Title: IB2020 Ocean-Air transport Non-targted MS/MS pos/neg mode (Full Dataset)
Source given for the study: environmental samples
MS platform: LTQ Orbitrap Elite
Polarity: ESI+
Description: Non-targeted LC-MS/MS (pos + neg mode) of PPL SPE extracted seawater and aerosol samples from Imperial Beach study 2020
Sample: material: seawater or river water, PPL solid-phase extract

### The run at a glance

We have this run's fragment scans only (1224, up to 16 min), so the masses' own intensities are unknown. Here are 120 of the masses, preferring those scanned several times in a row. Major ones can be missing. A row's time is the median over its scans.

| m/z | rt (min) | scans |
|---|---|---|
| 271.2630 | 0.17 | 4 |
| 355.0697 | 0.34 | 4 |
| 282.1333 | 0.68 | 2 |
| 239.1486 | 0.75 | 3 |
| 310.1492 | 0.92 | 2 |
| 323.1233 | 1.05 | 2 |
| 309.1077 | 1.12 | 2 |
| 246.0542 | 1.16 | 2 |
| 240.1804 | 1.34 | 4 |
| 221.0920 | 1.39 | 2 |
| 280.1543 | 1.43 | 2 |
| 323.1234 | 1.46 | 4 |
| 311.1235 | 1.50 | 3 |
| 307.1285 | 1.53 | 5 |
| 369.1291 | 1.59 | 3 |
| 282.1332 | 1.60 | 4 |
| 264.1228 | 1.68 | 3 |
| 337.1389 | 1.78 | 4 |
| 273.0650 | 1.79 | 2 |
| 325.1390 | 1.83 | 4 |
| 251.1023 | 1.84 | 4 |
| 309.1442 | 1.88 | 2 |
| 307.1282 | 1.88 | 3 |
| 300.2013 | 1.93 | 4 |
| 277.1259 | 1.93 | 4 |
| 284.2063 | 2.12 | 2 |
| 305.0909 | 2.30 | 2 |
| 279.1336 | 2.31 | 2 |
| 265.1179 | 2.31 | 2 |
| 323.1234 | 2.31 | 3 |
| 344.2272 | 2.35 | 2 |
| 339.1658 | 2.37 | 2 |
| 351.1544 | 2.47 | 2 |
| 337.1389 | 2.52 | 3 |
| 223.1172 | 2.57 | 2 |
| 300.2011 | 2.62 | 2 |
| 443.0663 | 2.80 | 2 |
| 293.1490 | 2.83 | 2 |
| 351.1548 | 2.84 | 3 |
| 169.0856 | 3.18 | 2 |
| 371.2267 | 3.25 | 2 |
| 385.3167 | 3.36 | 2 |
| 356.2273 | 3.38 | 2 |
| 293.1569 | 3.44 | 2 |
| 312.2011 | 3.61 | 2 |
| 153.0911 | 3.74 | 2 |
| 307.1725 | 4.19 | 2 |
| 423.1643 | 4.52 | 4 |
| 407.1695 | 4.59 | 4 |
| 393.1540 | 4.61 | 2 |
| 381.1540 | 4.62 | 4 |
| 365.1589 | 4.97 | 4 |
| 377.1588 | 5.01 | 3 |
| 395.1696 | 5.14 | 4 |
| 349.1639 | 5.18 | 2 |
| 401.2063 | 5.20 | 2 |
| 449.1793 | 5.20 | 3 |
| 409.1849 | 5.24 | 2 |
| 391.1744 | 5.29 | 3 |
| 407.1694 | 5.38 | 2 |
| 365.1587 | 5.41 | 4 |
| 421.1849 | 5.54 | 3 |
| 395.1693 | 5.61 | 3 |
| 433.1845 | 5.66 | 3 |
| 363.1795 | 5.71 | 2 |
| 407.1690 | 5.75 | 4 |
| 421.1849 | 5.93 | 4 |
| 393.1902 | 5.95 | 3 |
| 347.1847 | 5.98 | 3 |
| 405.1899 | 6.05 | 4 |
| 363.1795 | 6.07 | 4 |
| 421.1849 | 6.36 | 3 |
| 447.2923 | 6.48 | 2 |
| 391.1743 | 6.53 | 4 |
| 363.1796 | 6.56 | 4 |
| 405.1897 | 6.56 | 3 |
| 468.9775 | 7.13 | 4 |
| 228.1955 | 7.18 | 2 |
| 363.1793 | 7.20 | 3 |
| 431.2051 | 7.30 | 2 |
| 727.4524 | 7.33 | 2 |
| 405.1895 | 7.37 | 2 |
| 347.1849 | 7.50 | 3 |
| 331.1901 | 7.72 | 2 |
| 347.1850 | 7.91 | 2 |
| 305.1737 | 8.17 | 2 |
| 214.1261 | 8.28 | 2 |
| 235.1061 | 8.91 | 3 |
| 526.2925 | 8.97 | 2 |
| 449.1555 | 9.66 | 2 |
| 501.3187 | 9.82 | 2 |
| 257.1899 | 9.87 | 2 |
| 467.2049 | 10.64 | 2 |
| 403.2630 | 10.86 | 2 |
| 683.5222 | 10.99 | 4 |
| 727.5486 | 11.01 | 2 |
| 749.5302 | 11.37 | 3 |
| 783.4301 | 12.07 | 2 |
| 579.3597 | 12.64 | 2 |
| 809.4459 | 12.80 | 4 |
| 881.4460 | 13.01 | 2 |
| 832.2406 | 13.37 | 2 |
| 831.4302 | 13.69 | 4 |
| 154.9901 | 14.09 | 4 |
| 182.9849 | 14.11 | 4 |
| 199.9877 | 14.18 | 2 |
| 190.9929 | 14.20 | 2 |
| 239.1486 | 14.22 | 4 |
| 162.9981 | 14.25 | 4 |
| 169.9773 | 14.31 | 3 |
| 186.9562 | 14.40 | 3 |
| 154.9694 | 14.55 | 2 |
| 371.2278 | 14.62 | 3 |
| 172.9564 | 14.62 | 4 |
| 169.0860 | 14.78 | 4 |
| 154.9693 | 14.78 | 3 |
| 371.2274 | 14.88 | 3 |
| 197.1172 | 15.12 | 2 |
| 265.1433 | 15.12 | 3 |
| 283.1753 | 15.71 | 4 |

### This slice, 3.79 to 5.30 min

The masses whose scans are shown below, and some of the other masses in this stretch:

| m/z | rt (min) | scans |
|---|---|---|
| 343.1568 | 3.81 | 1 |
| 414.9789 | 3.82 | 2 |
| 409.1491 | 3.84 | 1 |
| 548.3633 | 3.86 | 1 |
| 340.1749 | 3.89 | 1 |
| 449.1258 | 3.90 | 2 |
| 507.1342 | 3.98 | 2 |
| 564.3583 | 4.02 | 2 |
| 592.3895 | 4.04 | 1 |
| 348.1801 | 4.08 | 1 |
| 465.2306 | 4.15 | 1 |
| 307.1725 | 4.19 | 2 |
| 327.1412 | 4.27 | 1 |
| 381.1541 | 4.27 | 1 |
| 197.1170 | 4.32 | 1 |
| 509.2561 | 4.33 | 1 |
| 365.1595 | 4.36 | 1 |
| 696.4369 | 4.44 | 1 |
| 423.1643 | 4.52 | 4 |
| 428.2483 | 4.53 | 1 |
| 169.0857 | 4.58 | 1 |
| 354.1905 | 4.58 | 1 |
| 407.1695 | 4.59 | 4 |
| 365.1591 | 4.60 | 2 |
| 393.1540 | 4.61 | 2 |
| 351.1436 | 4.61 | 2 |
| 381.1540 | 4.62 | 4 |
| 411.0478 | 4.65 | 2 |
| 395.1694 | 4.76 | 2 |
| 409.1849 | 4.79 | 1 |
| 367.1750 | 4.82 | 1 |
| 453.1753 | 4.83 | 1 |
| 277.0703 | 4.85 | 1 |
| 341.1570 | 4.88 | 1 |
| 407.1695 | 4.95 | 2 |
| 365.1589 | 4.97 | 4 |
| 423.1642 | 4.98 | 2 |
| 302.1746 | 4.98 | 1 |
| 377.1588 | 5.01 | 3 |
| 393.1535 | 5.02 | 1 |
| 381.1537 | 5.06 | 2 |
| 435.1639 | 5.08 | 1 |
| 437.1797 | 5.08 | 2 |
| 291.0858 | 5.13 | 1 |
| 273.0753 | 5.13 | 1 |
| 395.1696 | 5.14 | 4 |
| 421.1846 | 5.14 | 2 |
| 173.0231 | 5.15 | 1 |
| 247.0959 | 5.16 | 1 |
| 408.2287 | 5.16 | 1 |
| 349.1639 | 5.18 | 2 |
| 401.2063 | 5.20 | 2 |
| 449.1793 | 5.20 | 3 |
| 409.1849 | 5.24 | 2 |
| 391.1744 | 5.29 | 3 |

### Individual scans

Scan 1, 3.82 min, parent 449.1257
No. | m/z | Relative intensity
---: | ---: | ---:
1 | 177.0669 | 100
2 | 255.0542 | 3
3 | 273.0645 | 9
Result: Formula candidates: C25H22ClN2O4+ 0.30.

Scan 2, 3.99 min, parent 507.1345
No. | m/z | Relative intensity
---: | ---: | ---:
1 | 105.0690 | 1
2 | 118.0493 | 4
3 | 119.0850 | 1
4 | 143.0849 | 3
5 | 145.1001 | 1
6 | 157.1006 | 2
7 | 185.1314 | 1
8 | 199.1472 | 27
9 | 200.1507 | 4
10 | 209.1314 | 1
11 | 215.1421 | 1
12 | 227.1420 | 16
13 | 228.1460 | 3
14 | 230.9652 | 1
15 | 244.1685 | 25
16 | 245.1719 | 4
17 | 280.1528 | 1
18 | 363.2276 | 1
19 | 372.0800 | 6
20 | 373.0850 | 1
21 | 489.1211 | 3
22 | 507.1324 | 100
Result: Precursor loses H2O to 489.1211. Fragments with one fitting formula: 157.1006 C12H13+, 143.0849 C11H11+, 118.0493 C4H8NO3+. Formula candidates: C24H28ClN2O6S+ 0.08.

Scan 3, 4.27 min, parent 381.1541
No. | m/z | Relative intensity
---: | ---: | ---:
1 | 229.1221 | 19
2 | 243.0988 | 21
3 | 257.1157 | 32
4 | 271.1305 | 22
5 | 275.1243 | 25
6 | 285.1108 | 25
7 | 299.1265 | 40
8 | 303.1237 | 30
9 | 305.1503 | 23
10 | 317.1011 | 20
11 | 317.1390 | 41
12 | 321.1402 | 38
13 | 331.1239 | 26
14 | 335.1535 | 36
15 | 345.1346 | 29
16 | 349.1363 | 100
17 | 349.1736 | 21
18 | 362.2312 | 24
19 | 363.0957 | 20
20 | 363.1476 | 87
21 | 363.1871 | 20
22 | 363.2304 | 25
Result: Unknown.

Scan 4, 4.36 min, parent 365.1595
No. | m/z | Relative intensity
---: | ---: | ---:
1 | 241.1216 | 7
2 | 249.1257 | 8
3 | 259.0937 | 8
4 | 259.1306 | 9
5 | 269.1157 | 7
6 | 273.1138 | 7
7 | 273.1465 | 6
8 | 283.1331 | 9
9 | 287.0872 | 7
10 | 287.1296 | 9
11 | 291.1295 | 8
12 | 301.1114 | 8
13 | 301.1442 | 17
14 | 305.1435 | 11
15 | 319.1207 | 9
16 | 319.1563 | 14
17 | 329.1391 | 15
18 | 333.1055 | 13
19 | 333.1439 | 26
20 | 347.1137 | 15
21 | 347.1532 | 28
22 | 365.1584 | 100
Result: Ion formula C19H25O7+; adduct and structure open. A better scan would help confirm this.

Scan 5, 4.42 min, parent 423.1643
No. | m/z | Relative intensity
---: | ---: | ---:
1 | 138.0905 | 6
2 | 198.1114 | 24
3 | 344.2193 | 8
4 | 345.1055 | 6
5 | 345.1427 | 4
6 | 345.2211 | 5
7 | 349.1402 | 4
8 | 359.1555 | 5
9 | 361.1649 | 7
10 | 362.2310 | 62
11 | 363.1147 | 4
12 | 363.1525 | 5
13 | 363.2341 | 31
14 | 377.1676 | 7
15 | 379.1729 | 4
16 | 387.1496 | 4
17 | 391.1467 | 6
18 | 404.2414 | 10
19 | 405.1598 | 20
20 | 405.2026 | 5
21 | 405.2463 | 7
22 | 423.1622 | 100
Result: Ion formula C21H27O9+; adduct and structure open. A better scan would help confirm this.

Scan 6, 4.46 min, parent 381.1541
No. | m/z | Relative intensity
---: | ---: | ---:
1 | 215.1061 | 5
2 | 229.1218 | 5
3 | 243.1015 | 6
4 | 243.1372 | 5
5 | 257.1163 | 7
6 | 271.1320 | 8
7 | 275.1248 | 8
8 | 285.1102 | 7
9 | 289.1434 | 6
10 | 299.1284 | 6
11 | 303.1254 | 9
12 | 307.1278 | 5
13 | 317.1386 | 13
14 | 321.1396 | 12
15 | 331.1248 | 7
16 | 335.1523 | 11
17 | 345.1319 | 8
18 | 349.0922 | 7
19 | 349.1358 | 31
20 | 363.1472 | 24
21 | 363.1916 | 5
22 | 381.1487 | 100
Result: Precursor loses 2 H2O to 345.1319.

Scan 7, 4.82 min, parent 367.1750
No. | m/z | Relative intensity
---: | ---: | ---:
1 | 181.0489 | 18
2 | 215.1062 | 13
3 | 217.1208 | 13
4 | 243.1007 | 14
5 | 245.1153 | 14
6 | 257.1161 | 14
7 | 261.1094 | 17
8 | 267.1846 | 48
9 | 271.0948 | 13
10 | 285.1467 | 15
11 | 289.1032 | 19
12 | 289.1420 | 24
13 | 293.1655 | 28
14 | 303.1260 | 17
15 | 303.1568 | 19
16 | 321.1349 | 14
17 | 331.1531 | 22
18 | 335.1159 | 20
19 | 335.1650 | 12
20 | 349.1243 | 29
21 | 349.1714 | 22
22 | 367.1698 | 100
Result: Precursor loses 2 H2O to 331.1531, CH2O2 + H2O to 303.1568.

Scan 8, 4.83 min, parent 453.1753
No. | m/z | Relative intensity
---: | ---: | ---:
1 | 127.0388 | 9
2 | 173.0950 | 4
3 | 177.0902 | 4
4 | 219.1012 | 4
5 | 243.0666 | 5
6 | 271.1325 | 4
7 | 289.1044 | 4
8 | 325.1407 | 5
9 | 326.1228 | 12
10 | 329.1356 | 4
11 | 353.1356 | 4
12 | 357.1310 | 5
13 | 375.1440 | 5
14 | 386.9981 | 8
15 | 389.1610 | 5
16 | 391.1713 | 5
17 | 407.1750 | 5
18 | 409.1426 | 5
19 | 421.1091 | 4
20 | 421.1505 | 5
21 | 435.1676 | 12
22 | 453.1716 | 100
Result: Ion formula probably C22H29O10+.

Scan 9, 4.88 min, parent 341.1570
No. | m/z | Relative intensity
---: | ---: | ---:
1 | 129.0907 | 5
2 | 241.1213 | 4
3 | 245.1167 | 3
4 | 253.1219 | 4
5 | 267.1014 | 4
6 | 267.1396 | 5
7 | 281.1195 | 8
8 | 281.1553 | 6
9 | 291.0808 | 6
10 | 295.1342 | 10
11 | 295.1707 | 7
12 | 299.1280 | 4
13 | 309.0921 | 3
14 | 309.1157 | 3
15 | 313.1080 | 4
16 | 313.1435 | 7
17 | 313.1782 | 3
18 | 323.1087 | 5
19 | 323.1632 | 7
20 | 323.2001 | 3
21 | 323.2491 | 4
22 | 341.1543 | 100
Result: Ion formula probably C15H26NaO7+. Another ion of the same compound would help confirm this.

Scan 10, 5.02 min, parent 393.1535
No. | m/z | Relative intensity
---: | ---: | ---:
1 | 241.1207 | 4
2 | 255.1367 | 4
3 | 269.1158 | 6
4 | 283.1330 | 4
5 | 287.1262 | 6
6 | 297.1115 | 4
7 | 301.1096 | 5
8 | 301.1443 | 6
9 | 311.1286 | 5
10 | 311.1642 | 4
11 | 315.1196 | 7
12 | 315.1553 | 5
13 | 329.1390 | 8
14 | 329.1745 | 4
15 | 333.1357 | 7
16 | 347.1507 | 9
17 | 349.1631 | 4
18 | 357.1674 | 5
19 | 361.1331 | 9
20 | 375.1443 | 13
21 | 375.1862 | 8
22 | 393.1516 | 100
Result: Ion formula probably C20H25O8+.

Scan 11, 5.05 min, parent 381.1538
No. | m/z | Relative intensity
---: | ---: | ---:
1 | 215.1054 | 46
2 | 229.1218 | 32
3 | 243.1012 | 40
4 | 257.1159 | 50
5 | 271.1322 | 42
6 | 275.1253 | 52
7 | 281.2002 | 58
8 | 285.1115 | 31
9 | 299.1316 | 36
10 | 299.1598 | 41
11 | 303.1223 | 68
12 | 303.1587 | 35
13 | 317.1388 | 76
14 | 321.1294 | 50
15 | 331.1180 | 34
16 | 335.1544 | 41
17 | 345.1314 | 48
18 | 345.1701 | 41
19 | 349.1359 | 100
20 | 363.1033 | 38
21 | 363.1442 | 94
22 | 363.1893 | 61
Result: Precursor loses 2 H2O to 345.1314.

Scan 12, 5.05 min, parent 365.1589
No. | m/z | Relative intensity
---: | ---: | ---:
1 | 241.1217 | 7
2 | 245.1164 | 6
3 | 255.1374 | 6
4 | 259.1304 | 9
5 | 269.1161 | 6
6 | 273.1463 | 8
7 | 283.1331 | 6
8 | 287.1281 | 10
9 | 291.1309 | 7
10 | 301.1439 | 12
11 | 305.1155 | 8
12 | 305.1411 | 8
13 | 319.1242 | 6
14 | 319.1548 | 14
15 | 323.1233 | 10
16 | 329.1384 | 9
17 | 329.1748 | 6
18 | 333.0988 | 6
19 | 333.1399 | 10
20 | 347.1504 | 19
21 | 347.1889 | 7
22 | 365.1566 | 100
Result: Ion C19H25O7+, likely [M+H]+ of C19H24O7; structure open.

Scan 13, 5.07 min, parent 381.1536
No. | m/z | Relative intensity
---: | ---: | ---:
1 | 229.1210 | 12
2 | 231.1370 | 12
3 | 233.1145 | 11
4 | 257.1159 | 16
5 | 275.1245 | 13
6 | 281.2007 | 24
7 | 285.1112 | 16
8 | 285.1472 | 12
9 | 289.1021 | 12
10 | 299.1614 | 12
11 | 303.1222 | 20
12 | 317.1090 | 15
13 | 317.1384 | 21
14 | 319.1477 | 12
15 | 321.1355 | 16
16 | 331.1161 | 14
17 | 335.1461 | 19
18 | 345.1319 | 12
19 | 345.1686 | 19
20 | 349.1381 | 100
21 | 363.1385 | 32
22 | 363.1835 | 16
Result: Precursor loses 2 H2O to 345.1319, CH2O2 to 335.1461.

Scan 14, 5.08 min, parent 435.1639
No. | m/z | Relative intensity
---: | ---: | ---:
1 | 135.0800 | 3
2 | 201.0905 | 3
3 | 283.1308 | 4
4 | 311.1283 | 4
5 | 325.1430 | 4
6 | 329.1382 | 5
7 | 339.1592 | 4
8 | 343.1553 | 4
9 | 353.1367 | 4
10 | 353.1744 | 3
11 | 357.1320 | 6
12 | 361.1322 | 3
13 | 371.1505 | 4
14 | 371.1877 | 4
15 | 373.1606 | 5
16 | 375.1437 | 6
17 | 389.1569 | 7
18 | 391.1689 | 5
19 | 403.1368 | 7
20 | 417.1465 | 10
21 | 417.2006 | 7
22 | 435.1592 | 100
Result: Precursor loses CH4O to 403.1368, CH2O2 to 389.1569. Fragments with one fitting formula: 135.0800 C9H11O+.

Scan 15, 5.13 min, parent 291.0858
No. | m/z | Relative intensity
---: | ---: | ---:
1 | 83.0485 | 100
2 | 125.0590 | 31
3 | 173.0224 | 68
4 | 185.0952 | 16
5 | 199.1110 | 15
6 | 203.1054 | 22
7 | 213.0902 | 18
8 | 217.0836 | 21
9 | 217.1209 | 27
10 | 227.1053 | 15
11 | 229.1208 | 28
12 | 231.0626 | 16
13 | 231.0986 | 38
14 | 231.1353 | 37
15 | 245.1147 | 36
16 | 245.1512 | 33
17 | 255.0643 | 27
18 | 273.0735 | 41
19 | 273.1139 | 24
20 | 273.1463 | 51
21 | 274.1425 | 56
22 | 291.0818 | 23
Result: Ion C15H15O6+, likely [M+H]+ of C15H14O6; structure open.

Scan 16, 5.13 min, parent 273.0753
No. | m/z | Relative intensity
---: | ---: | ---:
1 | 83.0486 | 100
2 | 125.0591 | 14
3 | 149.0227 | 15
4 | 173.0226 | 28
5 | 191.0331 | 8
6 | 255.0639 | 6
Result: Appears at about the same time as scan 15, and the two masses fit one molecule, C15H14O6, as [M+H]+ there and [M+H-H2O]+ here. The ion is then C15H13O5+.
Peak formulas, by exact mass:
  m/z 255.0639 C15H11O4+ (loss of H2O)
  m/z 191.0331 C10H7O4+ (loss of C5H6O)
  m/z 149.0227 C8H5O3+
  m/z 125.0591 C7H9O2+
  m/z 83.0486 C5H7O+

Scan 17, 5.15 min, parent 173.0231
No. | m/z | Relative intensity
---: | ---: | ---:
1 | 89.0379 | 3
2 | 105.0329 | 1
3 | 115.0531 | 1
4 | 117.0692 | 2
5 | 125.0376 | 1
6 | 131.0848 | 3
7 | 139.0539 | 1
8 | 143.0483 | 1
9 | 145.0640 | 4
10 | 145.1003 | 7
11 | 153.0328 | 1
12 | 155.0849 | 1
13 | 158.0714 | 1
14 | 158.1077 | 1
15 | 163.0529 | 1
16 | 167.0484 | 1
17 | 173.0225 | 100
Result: Ion formula probably C10H5O3+.

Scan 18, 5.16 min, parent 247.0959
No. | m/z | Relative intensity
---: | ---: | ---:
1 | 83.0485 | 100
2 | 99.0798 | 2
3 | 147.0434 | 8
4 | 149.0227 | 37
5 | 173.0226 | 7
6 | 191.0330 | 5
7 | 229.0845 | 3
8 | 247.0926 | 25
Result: Ion formula C14H15O4+; adduct and structure open.
Peak formulas, by exact mass:
  m/z 247.0926 C14H15O4+ precursor
  m/z 191.0330 C10H7O4+ (loss of C4H8)
  m/z 149.0227 C8H5O3+ (loss of C6H10O)
  m/z 147.0434 C9H7O2+
  m/z 83.0485 C5H7O+

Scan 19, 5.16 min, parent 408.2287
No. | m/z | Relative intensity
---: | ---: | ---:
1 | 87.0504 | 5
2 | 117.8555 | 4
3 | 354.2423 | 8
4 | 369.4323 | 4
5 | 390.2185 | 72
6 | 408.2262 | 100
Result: Ion C23H35ClNO3+, likely [M+H]+ of C23H34ClNO3; structure open. A better scan would help confirm this.
Peak formulas, by exact mass:
  m/z 408.2262 C23H35ClNO3+ precursor
  m/z 390.2185 C23H33ClNO2+ (loss of H2O)
  m/z 354.2423 C23H32NO2+
Ranked candidates for C23H34ClNO3 [M+H]+:
  Pinnarine, CC1=CCC2CCCC3(CCCC3C(C)C=CC(O)C=C(Cl)CCOC1=O)N2 8%
  CCCCCC(O)c1ccc(N2CCC(Cl)C2CC=CCCCC(=O)O)cc1 6%
  other 86%

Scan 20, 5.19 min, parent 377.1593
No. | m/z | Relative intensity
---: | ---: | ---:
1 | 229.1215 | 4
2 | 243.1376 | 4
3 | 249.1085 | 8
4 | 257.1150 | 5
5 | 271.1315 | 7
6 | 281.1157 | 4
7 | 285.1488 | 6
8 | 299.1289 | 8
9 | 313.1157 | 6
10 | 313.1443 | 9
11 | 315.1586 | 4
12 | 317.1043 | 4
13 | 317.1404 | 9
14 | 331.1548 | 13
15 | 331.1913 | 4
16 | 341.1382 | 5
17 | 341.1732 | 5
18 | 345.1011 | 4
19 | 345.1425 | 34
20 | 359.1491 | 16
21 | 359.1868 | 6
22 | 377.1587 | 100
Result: Ion formula C20H25O7+; adduct and structure open. A better scan would help confirm this.

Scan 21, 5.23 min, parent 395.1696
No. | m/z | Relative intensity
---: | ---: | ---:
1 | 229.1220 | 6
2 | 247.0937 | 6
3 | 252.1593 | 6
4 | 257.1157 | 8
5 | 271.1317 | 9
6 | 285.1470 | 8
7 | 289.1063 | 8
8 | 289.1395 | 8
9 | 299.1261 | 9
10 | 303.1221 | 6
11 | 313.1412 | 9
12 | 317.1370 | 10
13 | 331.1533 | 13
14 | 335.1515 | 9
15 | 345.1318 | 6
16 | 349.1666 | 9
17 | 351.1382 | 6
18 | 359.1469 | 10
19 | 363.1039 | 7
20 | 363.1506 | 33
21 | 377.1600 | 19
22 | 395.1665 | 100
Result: Ion C20H27O8+, likely [M+H]+ of C20H26O8; structure open.
Peak formulas, by exact mass:
  m/z 395.1665 C20H27O8+ precursor
  m/z 359.1469 C20H23O6+ (loss of 2 H2O)
  m/z 345.1318 C19H21O6+
  m/z 331.1533 C19H23O5+ (loss of CH2O2 + H2O)
  m/z 317.1370 C18H21O5+ (loss of C2H6O3)
  m/z 313.1412 C19H21O4+
  m/z 303.1221 C17H19O5+ (loss of C3H8O3)
  m/z 299.1261 C18H19O4+
  m/z 289.1063 C16H17O5+
  m/z 285.1470 C18H21O3+
  m/z 271.1317 C17H19O3+
  m/z 257.1157 C16H17O3+
  m/z 229.1220 C15H17O2+

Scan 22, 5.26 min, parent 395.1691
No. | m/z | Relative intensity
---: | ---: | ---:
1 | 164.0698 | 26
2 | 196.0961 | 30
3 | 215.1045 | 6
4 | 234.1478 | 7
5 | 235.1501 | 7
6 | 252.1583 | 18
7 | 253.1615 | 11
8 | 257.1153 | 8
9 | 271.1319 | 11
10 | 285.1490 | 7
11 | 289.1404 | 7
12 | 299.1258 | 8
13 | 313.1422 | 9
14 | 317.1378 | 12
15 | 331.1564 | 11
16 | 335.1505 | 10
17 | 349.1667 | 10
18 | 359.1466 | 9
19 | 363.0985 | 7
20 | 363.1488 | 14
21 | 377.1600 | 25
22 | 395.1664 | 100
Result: Ion formula C20H27O8+; adduct and structure open. A better scan would help confirm this.

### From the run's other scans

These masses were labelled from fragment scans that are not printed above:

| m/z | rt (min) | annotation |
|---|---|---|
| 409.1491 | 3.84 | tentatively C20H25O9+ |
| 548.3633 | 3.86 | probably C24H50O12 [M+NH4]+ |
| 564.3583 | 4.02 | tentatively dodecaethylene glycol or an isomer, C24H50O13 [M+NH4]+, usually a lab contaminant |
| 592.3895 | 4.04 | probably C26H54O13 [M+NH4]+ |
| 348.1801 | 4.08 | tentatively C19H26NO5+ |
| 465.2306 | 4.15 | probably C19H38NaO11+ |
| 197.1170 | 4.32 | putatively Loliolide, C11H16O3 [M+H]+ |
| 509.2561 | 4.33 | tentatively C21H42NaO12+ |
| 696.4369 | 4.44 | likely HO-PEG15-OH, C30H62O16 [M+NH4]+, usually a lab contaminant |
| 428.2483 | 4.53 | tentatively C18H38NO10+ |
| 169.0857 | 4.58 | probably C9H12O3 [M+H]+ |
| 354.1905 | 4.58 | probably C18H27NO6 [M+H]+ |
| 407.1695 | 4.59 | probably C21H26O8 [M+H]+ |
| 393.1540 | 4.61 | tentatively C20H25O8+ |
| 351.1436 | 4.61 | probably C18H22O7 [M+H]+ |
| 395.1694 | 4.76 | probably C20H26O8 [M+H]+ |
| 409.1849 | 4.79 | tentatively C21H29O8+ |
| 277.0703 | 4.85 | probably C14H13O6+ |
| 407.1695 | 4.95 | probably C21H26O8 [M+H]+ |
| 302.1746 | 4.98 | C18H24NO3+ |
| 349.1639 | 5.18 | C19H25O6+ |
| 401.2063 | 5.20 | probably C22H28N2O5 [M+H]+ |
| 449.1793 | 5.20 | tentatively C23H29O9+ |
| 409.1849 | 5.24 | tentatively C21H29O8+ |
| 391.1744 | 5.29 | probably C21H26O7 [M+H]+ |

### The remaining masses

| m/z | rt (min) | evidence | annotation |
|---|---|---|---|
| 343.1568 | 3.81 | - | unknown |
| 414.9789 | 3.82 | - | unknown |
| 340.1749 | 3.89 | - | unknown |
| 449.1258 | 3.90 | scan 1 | unknown |
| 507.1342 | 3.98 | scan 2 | unknown |
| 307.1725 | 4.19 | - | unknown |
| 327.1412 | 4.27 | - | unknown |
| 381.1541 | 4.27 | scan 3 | unknown |
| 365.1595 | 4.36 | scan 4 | probably C19H25O7+ |
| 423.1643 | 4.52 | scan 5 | probably C21H27O9+ |
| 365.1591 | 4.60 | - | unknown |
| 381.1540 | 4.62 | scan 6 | unknown |
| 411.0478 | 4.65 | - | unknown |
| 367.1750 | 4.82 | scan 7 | unknown |
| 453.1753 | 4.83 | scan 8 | tentatively C22H29O10+ |
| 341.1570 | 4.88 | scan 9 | tentatively C15H26NaO7+ |
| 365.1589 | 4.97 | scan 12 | probably C19H24O7 [M+H]+ |
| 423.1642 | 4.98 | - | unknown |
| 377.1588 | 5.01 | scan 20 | probably C20H25O7+ |
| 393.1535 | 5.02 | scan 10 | tentatively C20H25O8+ |
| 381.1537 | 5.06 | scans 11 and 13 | unknown |
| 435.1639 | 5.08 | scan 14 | unknown |
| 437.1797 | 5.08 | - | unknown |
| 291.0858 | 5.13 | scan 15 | probably C15H14O6 [M+H]+ |
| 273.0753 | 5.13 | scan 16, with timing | probably [M+H-H2O]+ of the molecule that gives 291.0858 (C15H14O6) |
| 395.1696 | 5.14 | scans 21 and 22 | probably C20H26O8 [M+H]+ |
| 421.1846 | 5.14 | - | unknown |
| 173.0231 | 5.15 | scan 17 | tentatively C10H5O3+ |
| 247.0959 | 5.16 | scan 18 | C14H15O4+ |
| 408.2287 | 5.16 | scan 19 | probably C23H34ClNO3 [M+H]+ |

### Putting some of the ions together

- At 5.13 min, 2 masses probably come from one molecule, C15H14O6: 291.0858 [M+H]+ and 273.0753 [M+H-H2O]+.